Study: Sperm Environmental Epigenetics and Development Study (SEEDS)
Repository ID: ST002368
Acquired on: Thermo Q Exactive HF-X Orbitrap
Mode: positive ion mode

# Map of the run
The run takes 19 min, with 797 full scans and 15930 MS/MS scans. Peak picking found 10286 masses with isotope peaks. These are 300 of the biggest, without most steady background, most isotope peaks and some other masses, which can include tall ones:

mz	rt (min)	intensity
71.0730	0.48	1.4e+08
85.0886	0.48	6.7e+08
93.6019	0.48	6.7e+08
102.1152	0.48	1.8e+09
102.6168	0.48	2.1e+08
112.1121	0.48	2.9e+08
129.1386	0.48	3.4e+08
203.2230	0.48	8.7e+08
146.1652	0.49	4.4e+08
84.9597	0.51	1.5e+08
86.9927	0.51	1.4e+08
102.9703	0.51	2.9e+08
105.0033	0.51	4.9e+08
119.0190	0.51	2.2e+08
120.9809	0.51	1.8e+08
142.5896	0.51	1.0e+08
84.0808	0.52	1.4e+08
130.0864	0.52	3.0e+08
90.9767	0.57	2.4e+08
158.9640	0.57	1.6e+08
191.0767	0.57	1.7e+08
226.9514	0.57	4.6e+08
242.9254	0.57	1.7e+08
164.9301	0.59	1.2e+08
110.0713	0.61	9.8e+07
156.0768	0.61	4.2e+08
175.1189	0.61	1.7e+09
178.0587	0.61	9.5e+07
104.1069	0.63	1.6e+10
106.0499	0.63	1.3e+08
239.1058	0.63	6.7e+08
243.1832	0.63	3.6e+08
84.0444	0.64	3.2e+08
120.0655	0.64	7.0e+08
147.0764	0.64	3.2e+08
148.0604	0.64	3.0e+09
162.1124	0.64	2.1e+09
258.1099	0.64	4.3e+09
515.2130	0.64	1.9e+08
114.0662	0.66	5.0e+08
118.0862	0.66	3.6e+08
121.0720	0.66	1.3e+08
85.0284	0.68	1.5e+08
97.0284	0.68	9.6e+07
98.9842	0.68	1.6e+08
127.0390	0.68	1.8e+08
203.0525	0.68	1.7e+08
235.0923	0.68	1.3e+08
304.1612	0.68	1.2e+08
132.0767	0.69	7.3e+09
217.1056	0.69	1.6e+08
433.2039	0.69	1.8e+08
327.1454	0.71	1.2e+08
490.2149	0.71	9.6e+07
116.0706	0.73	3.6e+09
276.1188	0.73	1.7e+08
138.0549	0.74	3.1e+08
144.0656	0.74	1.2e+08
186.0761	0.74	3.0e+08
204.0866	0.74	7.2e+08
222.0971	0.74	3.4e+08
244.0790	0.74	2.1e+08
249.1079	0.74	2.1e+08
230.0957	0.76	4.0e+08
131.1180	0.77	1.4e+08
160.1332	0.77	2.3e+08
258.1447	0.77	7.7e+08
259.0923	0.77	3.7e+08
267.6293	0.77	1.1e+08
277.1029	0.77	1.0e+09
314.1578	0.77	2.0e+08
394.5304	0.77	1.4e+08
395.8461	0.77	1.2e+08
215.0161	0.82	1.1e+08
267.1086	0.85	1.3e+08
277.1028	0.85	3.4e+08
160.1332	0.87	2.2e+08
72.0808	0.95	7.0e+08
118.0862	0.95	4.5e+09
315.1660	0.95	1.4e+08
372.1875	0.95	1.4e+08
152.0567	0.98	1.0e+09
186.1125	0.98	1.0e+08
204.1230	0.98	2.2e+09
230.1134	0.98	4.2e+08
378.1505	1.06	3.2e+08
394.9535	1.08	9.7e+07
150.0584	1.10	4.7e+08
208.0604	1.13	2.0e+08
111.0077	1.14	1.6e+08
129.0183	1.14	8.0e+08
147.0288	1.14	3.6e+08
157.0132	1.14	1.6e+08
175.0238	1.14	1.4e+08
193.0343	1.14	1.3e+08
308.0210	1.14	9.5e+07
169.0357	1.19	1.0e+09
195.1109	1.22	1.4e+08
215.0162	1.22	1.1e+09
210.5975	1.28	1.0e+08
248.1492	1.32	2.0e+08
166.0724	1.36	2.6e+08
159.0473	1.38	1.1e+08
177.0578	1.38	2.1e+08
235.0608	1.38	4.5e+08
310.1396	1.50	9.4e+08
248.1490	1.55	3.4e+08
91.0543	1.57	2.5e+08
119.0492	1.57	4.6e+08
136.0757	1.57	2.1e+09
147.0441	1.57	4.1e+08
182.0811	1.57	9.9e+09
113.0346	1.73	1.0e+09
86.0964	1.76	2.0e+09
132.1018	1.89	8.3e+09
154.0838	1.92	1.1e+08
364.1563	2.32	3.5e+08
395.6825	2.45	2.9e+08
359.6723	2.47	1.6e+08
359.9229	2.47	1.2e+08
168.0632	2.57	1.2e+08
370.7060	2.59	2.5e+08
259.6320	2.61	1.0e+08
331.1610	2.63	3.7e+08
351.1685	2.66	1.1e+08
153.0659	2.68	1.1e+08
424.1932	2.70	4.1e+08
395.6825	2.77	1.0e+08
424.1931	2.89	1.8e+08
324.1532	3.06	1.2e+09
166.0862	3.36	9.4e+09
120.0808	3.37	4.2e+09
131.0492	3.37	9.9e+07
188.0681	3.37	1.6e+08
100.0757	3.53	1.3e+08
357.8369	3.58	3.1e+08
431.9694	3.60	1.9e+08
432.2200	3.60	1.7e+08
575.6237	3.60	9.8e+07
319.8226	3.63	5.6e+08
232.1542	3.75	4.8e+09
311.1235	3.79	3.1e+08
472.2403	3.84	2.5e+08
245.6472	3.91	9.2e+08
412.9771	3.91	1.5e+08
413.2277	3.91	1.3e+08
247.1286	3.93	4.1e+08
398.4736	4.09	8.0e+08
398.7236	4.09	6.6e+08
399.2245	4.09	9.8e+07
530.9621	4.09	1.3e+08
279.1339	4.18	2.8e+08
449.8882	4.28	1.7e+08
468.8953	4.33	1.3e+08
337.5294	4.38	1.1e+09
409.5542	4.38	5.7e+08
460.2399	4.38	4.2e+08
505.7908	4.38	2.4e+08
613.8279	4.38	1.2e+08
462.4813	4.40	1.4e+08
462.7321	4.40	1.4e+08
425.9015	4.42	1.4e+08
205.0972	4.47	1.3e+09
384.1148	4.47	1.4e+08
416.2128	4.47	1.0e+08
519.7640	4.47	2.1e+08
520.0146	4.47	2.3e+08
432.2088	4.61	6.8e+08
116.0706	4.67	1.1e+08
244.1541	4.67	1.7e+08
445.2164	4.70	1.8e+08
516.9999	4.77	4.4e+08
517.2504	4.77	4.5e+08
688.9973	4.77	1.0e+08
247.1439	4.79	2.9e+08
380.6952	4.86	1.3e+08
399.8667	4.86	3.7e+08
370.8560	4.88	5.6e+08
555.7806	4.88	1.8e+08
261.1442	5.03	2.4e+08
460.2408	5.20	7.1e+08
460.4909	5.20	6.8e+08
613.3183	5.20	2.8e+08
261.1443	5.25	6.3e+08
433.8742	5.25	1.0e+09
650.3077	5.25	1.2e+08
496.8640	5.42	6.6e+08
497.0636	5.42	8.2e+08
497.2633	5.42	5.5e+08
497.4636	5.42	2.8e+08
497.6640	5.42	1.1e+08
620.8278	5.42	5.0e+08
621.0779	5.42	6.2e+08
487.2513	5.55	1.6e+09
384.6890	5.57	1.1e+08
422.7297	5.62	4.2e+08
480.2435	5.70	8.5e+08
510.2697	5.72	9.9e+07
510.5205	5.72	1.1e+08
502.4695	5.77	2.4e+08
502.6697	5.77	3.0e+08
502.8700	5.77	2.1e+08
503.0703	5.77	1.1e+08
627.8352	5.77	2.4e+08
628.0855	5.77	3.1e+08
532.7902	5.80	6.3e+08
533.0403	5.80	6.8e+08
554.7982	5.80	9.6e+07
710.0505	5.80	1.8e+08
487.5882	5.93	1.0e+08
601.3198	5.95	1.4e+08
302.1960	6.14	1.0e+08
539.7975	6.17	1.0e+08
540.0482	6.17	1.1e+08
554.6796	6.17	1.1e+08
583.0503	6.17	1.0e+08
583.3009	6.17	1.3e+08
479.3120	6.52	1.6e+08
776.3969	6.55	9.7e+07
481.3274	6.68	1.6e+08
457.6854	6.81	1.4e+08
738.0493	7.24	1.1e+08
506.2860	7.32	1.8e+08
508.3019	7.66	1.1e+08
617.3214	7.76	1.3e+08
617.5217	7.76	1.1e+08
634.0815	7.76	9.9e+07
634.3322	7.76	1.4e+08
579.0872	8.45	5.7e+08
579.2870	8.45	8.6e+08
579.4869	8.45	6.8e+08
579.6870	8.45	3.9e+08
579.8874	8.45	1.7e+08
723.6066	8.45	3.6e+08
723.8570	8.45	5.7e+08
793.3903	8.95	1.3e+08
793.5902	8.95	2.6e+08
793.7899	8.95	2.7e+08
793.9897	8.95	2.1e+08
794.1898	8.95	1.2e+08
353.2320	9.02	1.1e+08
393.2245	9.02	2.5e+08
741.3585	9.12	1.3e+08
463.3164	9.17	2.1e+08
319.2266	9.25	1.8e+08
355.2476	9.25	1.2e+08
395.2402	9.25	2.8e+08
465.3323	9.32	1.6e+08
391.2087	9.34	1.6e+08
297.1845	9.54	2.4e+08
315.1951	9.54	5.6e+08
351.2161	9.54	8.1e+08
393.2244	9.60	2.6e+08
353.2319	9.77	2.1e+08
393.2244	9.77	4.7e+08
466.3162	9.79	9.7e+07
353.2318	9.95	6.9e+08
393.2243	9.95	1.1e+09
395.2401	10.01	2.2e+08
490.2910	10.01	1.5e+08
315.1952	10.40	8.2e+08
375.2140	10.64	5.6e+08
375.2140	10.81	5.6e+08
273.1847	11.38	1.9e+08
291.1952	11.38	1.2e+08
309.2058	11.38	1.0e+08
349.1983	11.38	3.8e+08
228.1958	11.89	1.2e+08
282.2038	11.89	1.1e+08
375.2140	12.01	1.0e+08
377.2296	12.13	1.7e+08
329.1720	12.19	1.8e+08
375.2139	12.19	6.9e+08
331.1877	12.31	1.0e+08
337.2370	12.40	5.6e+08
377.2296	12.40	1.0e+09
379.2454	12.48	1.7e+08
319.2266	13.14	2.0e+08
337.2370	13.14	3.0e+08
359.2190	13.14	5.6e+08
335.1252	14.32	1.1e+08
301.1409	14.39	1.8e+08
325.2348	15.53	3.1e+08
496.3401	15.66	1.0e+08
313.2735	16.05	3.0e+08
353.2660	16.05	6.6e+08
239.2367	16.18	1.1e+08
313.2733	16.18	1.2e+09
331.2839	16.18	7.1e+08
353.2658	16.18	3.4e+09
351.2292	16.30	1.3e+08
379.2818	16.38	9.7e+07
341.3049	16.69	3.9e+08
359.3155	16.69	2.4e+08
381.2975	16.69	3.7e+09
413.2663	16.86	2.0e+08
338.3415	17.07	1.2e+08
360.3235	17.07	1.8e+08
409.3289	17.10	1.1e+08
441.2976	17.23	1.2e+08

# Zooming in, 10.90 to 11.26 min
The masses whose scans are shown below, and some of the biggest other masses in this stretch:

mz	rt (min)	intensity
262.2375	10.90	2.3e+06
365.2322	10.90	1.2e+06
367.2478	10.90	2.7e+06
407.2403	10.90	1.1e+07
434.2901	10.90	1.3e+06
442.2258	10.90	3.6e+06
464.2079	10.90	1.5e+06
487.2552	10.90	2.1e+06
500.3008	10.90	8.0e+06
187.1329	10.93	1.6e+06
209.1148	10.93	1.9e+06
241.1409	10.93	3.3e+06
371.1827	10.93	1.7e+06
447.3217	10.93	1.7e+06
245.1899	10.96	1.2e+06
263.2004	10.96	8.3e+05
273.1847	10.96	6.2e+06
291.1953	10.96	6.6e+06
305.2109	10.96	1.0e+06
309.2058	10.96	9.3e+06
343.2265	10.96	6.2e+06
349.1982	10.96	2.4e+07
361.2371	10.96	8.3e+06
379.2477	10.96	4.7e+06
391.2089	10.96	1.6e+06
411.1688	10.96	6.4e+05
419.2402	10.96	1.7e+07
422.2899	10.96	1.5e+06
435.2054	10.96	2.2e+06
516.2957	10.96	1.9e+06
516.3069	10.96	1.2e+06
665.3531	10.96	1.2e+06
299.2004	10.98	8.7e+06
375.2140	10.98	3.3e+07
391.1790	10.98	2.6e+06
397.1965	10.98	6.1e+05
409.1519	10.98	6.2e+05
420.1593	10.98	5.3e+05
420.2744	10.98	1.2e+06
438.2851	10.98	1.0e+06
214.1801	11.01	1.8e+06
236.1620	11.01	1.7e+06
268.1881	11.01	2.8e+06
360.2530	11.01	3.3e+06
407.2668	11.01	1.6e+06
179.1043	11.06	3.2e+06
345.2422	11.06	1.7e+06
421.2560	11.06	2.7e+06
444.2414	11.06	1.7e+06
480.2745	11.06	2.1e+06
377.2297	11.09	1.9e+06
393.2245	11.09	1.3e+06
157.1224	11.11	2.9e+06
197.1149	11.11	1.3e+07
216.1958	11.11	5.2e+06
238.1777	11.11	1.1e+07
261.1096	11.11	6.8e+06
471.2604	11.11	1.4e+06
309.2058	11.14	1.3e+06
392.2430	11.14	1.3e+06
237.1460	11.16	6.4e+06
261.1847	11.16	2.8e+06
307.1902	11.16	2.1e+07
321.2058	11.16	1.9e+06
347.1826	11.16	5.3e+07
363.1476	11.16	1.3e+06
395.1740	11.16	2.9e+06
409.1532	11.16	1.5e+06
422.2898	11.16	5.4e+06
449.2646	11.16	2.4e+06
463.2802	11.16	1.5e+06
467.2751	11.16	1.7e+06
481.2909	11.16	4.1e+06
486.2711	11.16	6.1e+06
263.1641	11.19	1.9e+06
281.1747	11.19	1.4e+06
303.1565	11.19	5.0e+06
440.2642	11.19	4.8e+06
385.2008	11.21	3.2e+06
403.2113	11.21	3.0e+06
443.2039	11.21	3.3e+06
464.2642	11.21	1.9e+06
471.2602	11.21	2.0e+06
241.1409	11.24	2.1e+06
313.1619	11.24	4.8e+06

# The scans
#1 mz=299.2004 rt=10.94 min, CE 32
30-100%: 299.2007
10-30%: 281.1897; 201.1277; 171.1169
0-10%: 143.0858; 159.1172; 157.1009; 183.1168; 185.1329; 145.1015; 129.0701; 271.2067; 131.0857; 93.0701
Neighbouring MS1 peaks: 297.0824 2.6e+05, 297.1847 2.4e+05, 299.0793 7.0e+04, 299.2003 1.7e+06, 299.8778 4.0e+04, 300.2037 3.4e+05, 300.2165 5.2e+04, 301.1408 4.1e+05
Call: Ion formula C20H27O2+; adduct and structure open. (p = 1.00).
Annotated peaks:
  m/z 299.2007 precursor
  m/z 281.1897 C20H25O+ loss of H2O
  m/z 271.2067 C19H27O+ loss of CO
  m/z 201.1277 C14H17O+ loss of C6H10O
  m/z 185.1329 C14H17+
  m/z 183.1168 C14H15+
  m/z 171.1169 C13H15+
  m/z 159.1172 C12H15+
  m/z 157.1009 C12H13+
  m/z 145.1015 C11H13+
  m/z 143.0858 C11H11+
  m/z 131.0857 C10H11+
  m/z 129.0701 C10H9+
  m/z 93.0701 C7H9+

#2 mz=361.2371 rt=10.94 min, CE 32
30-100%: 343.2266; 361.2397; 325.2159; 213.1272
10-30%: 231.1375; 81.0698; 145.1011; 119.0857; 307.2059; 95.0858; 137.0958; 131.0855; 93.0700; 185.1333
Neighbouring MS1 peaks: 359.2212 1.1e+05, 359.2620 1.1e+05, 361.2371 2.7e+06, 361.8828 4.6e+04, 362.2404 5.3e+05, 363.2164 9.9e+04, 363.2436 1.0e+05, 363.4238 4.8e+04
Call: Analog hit: Prostaglandin A1 | CCCCCC(O)C=CC1C=CC(=O)C1CCCCCCC(=O)O | [M+H-H2O]+ | delta +42.0106 | +C2H2O. Ion formula C22H33O4+. The formula is firmer than the structure.
Annotated peaks:
  m/z 361.2397 precursor
  m/z 343.2266 C22H31O3+ loss of H2O
  m/z 325.2159 C22H29O2+ loss of 2 H2O
  m/z 231.1375 C15H19O2+
  m/z 213.1272 C15H17O+
  m/z 185.1333 C14H17+
  m/z 145.1011 C11H13+
  m/z 137.0958 C9H13O+
  m/z 131.0855 C10H11+
  m/z 119.0857 C9H11+
  m/z 95.0858 C7H11+
  m/z 93.0700 C7H9+
  m/z 81.0698 C6H9+

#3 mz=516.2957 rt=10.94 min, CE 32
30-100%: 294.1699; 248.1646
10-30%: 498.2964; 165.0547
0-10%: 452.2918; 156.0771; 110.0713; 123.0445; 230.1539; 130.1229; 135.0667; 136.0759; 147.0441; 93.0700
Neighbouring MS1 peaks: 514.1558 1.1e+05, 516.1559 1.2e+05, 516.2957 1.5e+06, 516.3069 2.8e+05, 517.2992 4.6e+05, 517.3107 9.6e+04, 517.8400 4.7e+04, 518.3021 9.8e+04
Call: Tentative composition C29H42NO7+. This scan alone may not settle the call. (p = 0.78).
Annotated peaks:
  m/z 294.1699 C16H24NO4+
  m/z 248.1646 C15H22NO2+
  m/z 230.1539 C15H20NO+
  m/z 165.0547 C9H9O3+
  m/z 147.0441 C9H7O2+
  m/z 136.0759 C8H10NO+
  m/z 130.1229 C7H16NO+
  m/z 123.0445 C7H7O2+
Structure candidates for C29H41NO7 [M+H]+, most likely first:
  CCC(C)C(C(=O)O)N1Cc2c(cc(O)c3c2OC2(C3)C(C)CCC3C(C)(C)C(O)C(O)CC32C)C1=O (29%)
  not listed (71%)

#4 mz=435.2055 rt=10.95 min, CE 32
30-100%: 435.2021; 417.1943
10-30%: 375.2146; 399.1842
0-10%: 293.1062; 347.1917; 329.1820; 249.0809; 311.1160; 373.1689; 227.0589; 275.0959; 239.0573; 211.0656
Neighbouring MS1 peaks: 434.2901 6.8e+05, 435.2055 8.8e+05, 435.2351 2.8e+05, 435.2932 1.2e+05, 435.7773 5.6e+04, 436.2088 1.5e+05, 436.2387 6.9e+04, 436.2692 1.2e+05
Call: Candidate ion formulas, none certain: C21H31N4O4S+, score 0.20. Precursor loses H2O to 417.1943, 2 H2O to 399.1842.

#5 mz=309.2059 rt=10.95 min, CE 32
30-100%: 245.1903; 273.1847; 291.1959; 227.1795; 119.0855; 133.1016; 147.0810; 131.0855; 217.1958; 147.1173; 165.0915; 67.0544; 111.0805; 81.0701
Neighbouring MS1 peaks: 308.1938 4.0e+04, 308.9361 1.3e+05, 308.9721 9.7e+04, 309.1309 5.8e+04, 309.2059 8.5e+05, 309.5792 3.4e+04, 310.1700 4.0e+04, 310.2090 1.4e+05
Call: Ion formula C18H29O4+; adduct and structure open. (p = 0.99).
Annotated peaks:
  m/z 291.1959 C18H27O3+ loss of H2O
  m/z 273.1847 C18H25O2+ loss of 2 H2O
  m/z 245.1903 C17H25O+ loss of CH2O2 + H2O
  m/z 227.1795 C17H23+
  m/z 217.1958 C16H25+ loss of C2H4O4
  m/z 165.0915 C10H13O2+
  m/z 147.1173 C11H15+
  m/z 147.0810 C10H11O+
  m/z 133.1016 C10H13+
  m/z 131.0855 C10H11+
  m/z 119.0855 C9H11+
  m/z 111.0805 C7H11O+
  m/z 81.0701 C6H9+
  m/z 67.0544 C5H7+

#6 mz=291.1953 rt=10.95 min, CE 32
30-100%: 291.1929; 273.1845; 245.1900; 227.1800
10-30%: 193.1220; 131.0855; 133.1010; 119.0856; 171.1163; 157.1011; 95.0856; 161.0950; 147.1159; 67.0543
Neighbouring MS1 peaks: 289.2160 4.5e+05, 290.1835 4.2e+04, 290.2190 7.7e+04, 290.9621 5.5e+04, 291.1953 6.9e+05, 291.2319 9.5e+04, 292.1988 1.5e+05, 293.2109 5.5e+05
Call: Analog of parthenolide (C=C1C(=O)OC2C1CCC(C)=CCCC1(C)OC21); mass difference +42.0470, +C3H6. That gives C18H26O3 ([M+H]+). The link is tentative.
Annotated peaks:
  m/z 291.1929 precursor
  m/z 273.1845 C18H25O2+ loss of H2O
  m/z 245.1900 C17H25O+ loss of CH2O2
  m/z 227.1800 C17H23+ loss of CH2O2 + H2O
  m/z 193.1220 C12H17O2+ loss of C6H10O
  m/z 171.1163 C13H15+
  m/z 157.1011 C12H13+
  m/z 133.1010 C10H13+
  m/z 131.0855 C10H11+
  m/z 119.0856 C9H11+
  m/z 95.0856 C7H11+
  m/z 67.0543 C5H7+

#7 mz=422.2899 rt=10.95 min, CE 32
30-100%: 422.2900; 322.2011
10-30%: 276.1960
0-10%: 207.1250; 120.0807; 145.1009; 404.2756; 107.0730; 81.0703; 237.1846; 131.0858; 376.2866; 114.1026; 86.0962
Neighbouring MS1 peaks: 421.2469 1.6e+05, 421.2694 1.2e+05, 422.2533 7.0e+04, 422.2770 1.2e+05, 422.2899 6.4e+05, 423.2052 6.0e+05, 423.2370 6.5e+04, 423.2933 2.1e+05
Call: Ion formula C24H40NO5+; adduct and structure open. (p = 0.97).
Annotated peaks:
  m/z 422.2900 precursor
  m/z 322.2011 C18H28NO4+
  m/z 276.1960 C17H26NO2+
  m/z 237.1846 C15H25O2+
  m/z 207.1250 C12H17NO2+•
  m/z 145.1009 C11H13+
  m/z 131.0858 C10H11+
  m/z 120.0807 C8H10N+
  m/z 107.0730 C7H9N+•
  m/z 86.0962 C5H12N+
  m/z 81.0703 C6H9+

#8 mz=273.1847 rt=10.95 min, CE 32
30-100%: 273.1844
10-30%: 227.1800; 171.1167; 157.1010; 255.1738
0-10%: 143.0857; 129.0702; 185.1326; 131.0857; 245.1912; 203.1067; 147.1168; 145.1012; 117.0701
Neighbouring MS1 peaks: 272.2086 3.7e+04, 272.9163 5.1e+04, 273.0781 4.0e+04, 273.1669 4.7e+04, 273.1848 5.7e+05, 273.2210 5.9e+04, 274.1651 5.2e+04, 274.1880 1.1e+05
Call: Ion formula C18H25O2+; adduct and structure open. (p = 1.00).
Annotated peaks:
  m/z 273.1844 precursor
  m/z 255.1738 C18H23O+ loss of H2O
  m/z 227.1800 C17H23+ loss of CH2O2
  m/z 203.1067 C13H15O2+ loss of C5H10
  m/z 185.1326 C14H17+ loss of C4H8O2
  m/z 171.1167 C13H15+
  m/z 157.1010 C12H13+
  m/z 147.1168 C11H15+
  m/z 145.1012 C11H13+
  m/z 143.0857 C11H11+
  m/z 131.0857 C10H11+
  m/z 129.0702 C10H9+
  m/z 117.0701 C9H9+

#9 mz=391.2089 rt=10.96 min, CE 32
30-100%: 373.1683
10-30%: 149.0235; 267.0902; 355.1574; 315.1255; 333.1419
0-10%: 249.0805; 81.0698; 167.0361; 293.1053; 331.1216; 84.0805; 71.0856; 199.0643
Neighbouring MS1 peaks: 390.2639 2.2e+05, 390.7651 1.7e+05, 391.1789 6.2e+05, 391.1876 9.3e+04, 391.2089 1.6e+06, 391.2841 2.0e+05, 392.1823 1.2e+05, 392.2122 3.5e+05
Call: Tentative composition C20H32NaO6+. This scan alone may not settle the call.

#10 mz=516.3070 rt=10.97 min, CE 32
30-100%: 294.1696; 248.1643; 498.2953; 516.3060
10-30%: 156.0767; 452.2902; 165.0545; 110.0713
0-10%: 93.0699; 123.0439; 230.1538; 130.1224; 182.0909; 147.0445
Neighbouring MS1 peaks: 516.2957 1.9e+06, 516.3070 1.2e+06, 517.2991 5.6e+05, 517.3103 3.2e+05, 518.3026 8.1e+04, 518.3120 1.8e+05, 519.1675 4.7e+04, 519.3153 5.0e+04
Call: Candidate ion formulas, none certain: C28H42N3O6+, score 0.86. The first would be C28H41N3O6 as [M+H]+. Assuming C28H42N3O6+: fragment formulas: 498.2953 C28H40N3O5+, 452.2902 C27H38N3O3+, 294.1696 C16H24NO4+, 248.1643 C15H22NO2+, 230.1538 C15H20NO+, 165.0545 C9H9O3+, 156.0767 C6H10N3O2+, 147.0445 C9H7O2+, 130.1224 C7H16NO+, 123.0439 C7H7O2+, 110.0713 C5H8N3+, 93.0699 C7H9+. The spectrum may be mixed.

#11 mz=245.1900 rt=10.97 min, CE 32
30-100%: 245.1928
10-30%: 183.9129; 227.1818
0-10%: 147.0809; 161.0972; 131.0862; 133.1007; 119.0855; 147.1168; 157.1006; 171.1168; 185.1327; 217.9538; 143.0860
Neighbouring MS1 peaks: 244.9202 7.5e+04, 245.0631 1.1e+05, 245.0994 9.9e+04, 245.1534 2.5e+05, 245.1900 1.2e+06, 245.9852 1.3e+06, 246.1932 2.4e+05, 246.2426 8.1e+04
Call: Low-mass fragments fit 171.1168 C13H15+, 147.1168 C11H15+, 143.0860 C11H11+, 133.1007 C10H13+, 131.0862 C10H11+, 119.0855 C9H11+.

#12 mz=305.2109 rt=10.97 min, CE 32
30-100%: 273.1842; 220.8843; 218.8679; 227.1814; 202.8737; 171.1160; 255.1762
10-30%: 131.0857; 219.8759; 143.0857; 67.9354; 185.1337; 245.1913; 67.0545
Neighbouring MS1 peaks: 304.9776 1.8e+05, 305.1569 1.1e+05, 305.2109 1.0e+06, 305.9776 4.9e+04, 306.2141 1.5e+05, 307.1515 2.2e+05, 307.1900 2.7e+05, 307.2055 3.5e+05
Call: Ion formula C19H29O3+; adduct and structure open.

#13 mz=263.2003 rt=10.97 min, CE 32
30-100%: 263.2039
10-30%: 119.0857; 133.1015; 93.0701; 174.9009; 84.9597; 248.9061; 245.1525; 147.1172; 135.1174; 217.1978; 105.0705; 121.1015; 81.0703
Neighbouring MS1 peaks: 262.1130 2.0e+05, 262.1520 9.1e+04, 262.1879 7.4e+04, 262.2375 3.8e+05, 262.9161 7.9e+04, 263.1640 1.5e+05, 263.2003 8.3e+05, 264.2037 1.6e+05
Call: Low-mass fragments fit 147.1172 C11H15+, 135.1174 C10H15+, 133.1015 C10H13+, 121.1015 C9H13+, 119.0857 C9H11+, 105.0705 C8H9+, 93.0701 C7H9+, 81.0703 C6H9+.

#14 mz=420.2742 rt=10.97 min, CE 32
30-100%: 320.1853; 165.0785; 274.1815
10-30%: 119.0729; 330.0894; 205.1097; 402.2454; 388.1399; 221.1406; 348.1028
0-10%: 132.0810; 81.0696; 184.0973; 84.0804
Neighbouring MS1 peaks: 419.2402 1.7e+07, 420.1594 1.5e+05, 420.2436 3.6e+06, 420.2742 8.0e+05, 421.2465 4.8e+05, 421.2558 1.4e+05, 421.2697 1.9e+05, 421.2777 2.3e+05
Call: Tentative composition C24H38NO5+. (p = 0.72) The spectrum may be mixed.
Annotated peaks:
  m/z 320.1853 C18H26NO4+
  m/z 205.1097 C12H15NO2+•
  m/z 184.0973 C9H14NO3+
  m/z 165.0785 C9H11NO2+•
  m/z 132.0810 C9H10N+
  m/z 119.0729 C8H9N+•
  m/z 84.0804 C5H10N+
  m/z 81.0696 C6H9+

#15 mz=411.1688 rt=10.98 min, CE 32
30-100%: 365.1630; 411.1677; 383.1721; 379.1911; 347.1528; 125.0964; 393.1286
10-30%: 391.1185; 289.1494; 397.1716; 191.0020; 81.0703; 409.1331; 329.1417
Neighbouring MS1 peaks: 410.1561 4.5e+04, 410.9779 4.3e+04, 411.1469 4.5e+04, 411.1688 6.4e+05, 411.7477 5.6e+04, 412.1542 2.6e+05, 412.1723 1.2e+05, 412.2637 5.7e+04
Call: Precursor loses CH2O2 to 365.1630, CH2O2 + H2O to 347.1528. Low-mass fragments fit 125.0964 C8H13O+, 81.0703 C6H9+.

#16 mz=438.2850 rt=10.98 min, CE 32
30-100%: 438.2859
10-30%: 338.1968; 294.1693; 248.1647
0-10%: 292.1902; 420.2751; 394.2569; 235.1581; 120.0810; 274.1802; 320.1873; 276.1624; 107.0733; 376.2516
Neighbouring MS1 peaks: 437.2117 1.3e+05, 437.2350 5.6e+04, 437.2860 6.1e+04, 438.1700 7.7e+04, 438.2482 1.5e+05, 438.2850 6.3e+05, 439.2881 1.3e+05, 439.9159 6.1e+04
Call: Precursor ion composition C24H40NO6+; no structure assigned.
Annotated peaks:
  m/z 438.2859 precursor
  m/z 420.2751 C24H38NO5+ loss of H2O
  m/z 338.1968 C18H28NO5+
  m/z 294.1693 C16H24NO4+
  m/z 292.1902 C17H26NO3+
  m/z 274.1802 C17H24NO2+
  m/z 248.1647 C15H22NO2+
  m/z 120.0810 C8H10N+
  m/z 107.0733 C7H9N+•

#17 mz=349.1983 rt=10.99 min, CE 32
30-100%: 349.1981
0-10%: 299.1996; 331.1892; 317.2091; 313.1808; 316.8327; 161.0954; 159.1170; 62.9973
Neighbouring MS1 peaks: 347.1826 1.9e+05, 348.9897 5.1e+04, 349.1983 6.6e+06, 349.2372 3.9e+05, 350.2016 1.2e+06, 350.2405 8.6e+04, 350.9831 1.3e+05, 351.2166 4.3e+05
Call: Ion C18H30NaO5+, likely [M+Na]+ of C18H30O5; structure open.

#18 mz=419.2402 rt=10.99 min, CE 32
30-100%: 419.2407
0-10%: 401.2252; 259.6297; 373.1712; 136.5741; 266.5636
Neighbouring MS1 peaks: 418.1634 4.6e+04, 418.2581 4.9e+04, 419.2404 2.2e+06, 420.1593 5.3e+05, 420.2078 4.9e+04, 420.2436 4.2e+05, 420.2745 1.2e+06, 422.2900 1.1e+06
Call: Tentative composition C22H36NaO6+. This scan alone may not settle the call.

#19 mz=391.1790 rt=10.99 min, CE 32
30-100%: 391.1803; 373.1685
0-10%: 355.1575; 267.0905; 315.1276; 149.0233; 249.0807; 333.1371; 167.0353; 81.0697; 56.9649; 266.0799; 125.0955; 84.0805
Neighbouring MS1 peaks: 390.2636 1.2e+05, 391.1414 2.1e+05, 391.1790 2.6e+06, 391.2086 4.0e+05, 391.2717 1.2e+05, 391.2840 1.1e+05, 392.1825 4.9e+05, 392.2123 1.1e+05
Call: Candidate ion formulas, none certain: C19H24FN4O4+, score 0.27. Precursor loses H2O to 373.1685, 2 H2O to 355.1575.

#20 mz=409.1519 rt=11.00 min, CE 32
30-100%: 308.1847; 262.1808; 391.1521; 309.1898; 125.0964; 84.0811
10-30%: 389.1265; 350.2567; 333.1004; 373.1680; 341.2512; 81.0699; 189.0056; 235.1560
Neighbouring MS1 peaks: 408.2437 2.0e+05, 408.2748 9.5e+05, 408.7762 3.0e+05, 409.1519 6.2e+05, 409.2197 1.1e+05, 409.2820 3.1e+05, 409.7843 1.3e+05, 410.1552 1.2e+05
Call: Low-mass fragments fit 125.0964 C8H13O+, 84.0811 C5H10N+, 81.0699 C6H9+. The spectrum may be mixed.

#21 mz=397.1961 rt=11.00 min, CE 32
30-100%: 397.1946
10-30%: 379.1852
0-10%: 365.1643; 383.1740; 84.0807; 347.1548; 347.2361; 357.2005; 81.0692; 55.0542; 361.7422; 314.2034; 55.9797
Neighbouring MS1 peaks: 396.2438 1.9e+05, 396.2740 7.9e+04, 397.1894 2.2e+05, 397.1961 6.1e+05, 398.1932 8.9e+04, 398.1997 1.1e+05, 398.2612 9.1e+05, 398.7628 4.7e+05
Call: Precursor loses H2O to 379.1852. Low-mass fragments fit 84.0807 C5H10N+, 55.0542 C4H7+.

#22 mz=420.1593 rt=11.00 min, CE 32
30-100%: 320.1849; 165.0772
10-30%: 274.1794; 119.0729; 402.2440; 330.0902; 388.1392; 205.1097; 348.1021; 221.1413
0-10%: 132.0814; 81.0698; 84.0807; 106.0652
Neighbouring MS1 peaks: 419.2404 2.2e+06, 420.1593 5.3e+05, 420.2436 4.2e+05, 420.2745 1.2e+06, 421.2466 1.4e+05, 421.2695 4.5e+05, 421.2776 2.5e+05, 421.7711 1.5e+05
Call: Likely iron adduct ion: FeC18H35NO4Cl+. This scan alone may not settle the call. (p = 0.78) The spectrum may be mixed.

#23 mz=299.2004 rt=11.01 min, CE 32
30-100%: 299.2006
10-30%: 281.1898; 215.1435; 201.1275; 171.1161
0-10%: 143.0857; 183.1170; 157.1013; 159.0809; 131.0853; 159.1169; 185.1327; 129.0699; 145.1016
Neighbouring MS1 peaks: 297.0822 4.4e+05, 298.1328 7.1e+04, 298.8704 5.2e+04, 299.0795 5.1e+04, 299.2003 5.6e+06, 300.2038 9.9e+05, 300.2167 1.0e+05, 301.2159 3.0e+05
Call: Ion formula C20H27O2+; adduct and structure open. (p = 1.00).
Annotated peaks:
  m/z 299.2006 precursor
  m/z 281.1898 C20H25O+ loss of H2O
  m/z 215.1435 C15H19O+ loss of C5H8O
  m/z 201.1275 C14H17O+ loss of C6H10O
  m/z 185.1327 C14H17+
  m/z 183.1170 C14H15+
  m/z 171.1161 C13H15+
  m/z 159.1169 C12H15+
  m/z 159.0809 C11H11O+
  m/z 157.1013 C12H13+
  m/z 145.1016 C11H13+
  m/z 143.0857 C11H11+
  m/z 131.0853 C10H11+
  m/z 129.0699 C10H9+

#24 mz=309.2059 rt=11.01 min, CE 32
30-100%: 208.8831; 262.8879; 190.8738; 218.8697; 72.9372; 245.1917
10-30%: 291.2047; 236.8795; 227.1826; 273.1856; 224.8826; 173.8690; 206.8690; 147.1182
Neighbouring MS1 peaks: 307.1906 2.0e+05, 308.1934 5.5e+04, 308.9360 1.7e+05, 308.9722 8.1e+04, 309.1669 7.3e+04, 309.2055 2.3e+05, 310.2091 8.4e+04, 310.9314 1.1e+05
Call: Tentative composition C18H29O4+. Much of the strong signal is not assigned to this ion. The spectrum may be mixed.

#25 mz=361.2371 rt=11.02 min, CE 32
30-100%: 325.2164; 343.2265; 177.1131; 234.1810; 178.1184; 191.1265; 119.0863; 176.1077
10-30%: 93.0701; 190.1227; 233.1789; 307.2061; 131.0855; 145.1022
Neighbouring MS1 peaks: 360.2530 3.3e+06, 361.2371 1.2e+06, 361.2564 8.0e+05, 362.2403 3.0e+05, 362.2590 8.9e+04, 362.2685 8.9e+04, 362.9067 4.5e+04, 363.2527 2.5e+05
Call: Ion formula C22H33O4+; adduct and structure open. (p = 1.00).
Annotated peaks:
  m/z 343.2265 C22H31O3+ loss of H2O
  m/z 325.2164 C22H29O2+ loss of 2 H2O
  m/z 307.2061 C22H27O+ loss of 3 H2O
  m/z 145.1022 C11H13+
  m/z 131.0855 C10H11+
  m/z 119.0863 C9H11+
  m/z 93.0701 C7H9+
Structure candidates for C22H32O4 [M+H]+, most likely first:
  Iloprost, CC#CCC(C)C(O)C=CC1C(O)CC2CC(=CCCCC(=O)O)CC21 (25%)
  not listed (75%)

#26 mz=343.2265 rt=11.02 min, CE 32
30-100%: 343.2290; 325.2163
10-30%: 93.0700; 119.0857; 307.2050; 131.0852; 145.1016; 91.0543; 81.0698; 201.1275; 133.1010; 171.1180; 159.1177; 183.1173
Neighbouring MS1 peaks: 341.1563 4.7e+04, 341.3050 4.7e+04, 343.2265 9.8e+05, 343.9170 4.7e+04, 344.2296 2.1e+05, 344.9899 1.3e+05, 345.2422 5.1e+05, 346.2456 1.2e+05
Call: Ion formula C22H31O3+; adduct and structure open. (p = 1.00).
Annotated peaks:
  m/z 343.2290 precursor
  m/z 325.2163 C22H29O2+ loss of H2O
  m/z 307.2050 C22H27O+ loss of 2 H2O
  m/z 201.1275 C14H17O+
  m/z 183.1173 C14H15+
  m/z 159.1177 C12H15+
  m/z 145.1016 C11H13+
  m/z 133.1010 C10H13+
  m/z 131.0852 C10H11+
  m/z 119.0857 C9H11+
  m/z 93.0700 C7H9+
  m/z 91.0543 C7H7+
  m/z 81.0698 C6H9+

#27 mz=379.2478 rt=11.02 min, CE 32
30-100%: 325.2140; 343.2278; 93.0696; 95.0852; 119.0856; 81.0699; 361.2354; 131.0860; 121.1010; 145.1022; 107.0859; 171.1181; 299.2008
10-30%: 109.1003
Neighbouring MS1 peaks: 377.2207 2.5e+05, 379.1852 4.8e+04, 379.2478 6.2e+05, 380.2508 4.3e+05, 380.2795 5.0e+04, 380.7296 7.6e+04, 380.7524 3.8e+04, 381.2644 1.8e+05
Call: Precursor loses 2 H2O to 343.2278. Low-mass fragments fit 131.0860 C10H11+, 121.1010 C9H13+, 119.0856 C9H11+, 107.0859 C8H11+, 95.0852 C7H11+, 93.0696 C7H9+, 81.0699 C6H9+.

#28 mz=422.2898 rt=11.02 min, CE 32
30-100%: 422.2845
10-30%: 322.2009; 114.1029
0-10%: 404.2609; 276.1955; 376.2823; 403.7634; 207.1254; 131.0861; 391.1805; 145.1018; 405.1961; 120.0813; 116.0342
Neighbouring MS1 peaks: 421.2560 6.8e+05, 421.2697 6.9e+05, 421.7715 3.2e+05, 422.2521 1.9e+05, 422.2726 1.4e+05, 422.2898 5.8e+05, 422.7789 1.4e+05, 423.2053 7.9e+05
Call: Low-mass fragments fit 145.1018 C11H13+, 131.0861 C10H11+, 120.0813 C8H10N+, 116.0342 C4H6NO3+, 114.1029 C5H12N3+. The spectrum may be mixed.

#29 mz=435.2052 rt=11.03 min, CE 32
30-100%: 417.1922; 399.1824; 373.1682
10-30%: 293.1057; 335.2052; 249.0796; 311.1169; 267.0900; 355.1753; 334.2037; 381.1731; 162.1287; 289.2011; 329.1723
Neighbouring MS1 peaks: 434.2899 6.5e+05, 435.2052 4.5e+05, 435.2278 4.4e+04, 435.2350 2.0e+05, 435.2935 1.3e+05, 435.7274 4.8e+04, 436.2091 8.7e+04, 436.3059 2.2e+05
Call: No annotation. The spectrum may be mixed.

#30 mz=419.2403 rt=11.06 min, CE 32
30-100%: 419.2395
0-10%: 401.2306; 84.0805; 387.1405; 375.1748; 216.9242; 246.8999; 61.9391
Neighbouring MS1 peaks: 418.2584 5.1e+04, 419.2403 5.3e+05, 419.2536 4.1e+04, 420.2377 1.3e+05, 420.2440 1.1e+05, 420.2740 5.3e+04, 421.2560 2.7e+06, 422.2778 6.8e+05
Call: Precursor loses H2O to 401.2306. Low-mass fragments fit 84.0805 C5H10N+.

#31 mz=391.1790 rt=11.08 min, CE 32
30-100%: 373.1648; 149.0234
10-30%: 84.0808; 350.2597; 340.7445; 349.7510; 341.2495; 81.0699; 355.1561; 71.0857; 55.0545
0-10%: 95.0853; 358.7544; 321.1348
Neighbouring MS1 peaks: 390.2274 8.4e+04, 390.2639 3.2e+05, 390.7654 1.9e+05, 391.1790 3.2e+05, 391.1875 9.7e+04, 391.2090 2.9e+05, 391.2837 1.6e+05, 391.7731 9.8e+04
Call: Low-mass fragments fit 95.0853 C7H11+, 84.0808 C5H10N+, 81.0699 C6H9+, 71.0857 C5H11+, 55.0545 C4H7+. The spectrum may be mixed.

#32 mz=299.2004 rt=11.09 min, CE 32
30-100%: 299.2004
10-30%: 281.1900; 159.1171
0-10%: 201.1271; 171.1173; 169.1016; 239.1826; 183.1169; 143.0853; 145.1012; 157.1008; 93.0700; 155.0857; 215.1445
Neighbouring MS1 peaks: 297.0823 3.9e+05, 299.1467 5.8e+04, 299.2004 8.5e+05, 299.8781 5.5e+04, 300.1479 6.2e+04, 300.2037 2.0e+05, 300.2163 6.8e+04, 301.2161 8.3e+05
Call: Ion formula C20H27O2+; adduct and structure open. (p = 1.00).
Annotated peaks:
  m/z 299.2004 precursor
  m/z 281.1900 C20H25O+ loss of H2O
  m/z 201.1271 C14H17O+ loss of C6H10O
  m/z 183.1169 C14H15+
  m/z 171.1173 C13H15+
  m/z 169.1016 C13H13+
  m/z 159.1171 C12H15+
  m/z 157.1008 C12H13+
  m/z 155.0857 C12H11+
  m/z 145.1012 C11H13+
  m/z 143.0853 C11H11+
  m/z 93.0700 C7H9+

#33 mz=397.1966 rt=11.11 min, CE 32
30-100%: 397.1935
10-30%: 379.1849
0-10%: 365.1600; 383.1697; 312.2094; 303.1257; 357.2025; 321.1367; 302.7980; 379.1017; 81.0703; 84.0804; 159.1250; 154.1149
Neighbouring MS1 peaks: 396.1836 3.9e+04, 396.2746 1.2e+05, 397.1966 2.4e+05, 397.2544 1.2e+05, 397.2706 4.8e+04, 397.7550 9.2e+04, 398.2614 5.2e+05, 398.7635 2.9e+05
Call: Low-mass fragments fit 84.0804 C5H10N+, 81.0703 C6H9+. The spectrum may be mixed.

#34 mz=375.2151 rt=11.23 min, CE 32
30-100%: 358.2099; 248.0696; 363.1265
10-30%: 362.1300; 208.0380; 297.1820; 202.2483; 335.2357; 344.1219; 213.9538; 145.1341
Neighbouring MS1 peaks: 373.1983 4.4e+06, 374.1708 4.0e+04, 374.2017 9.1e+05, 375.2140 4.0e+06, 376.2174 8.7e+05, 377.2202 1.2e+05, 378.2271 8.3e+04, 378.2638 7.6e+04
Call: Ion formula C20H32NaO5+; adduct and structure open. This scan alone may not settle the call. Much of the strong signal is not assigned to this ion.

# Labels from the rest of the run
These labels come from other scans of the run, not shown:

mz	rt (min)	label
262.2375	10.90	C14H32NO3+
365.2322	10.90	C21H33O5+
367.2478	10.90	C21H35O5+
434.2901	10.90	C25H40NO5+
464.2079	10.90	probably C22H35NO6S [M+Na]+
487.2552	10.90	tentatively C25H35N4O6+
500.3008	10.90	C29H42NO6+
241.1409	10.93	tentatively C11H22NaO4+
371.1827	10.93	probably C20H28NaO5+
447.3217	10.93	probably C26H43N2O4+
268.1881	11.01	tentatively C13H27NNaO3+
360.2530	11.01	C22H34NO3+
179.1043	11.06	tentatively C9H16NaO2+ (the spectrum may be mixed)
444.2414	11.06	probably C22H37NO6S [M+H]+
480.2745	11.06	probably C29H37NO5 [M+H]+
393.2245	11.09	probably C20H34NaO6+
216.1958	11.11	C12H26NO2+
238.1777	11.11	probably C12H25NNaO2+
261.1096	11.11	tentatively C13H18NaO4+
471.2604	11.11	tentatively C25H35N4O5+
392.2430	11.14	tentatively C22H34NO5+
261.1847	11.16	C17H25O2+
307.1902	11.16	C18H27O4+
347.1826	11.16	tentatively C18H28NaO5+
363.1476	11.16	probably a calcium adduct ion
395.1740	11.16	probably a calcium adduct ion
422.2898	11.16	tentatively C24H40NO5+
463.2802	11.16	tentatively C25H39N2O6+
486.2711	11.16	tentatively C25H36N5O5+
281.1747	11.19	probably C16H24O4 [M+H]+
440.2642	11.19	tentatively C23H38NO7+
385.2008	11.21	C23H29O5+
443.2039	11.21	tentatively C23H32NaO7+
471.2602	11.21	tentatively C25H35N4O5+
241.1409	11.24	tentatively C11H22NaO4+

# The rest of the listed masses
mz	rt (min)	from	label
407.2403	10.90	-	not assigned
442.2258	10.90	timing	probably [M+H]+ of the molecule that gives 464.2079 (C22H35NO6S)
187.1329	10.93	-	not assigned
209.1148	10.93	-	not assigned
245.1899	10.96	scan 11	not assigned
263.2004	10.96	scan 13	not assigned
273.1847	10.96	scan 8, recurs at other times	C18H25O2+ (perhaps background, or a peak's tail)
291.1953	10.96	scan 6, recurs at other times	probably C18H26O3 [M+H]+ (perhaps background, or a peak's tail)
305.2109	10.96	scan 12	probably C19H29O3+
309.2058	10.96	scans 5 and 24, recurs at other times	C18H29O4+ (perhaps background, or a peak's tail)
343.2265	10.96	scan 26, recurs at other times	C22H31O3+ (perhaps background, or a peak's tail)
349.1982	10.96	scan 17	probably C18H30O5 [M+Na]+
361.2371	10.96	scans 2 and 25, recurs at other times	C22H33O4+ (perhaps background, or a peak's tail)
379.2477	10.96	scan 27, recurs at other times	not assigned (perhaps background, or a peak's tail)
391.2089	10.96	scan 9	tentatively C20H32NaO6+
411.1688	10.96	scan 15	not assigned
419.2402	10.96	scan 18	tentatively C22H36NaO6+
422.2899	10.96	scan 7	C24H40NO5+
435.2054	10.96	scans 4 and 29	not assigned
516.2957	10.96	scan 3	tentatively C29H42NO7+
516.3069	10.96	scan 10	not assigned
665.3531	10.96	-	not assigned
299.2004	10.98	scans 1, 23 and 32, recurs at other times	C20H27O2+ (perhaps background, or a peak's tail)
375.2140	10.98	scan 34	probably C20H32NaO5+ (the spectrum may be mixed)
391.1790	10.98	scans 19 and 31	not assigned
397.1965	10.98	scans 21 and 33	not assigned
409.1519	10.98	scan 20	not assigned
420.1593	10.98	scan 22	probably an iron adduct ion
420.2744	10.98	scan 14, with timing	C24H38NO5+, probably an in-source fragment of the molecule that gives 438.2851 (C24H40NO6+)
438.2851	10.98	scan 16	C24H40NO6+
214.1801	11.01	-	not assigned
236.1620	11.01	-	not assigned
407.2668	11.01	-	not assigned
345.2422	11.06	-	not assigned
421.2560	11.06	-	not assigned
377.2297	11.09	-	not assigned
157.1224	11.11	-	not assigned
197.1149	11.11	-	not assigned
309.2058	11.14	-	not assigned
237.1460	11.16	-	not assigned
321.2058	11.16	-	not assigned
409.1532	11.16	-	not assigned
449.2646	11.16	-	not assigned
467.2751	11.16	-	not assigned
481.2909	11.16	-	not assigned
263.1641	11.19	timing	probably [M+H-H2O]+ of the molecule that gives 281.1747 (C16H24O4)
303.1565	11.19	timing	probably [M+Na]+ of the molecule that gives 281.1747 (C16H24O4)
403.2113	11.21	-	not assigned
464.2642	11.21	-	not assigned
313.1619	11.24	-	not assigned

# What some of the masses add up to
- At 10.90 min, 2 masses probably come from one molecule, C22H35NO6S: 464.2079 [M+Na]+ and 442.2258 [M+H]+.
- At 11.19 min, 3 masses probably come from one molecule, C16H24O4: 281.1747 [M+H]+, 303.1565 [M+Na]+ and 263.1641 [M+H-H2O]+.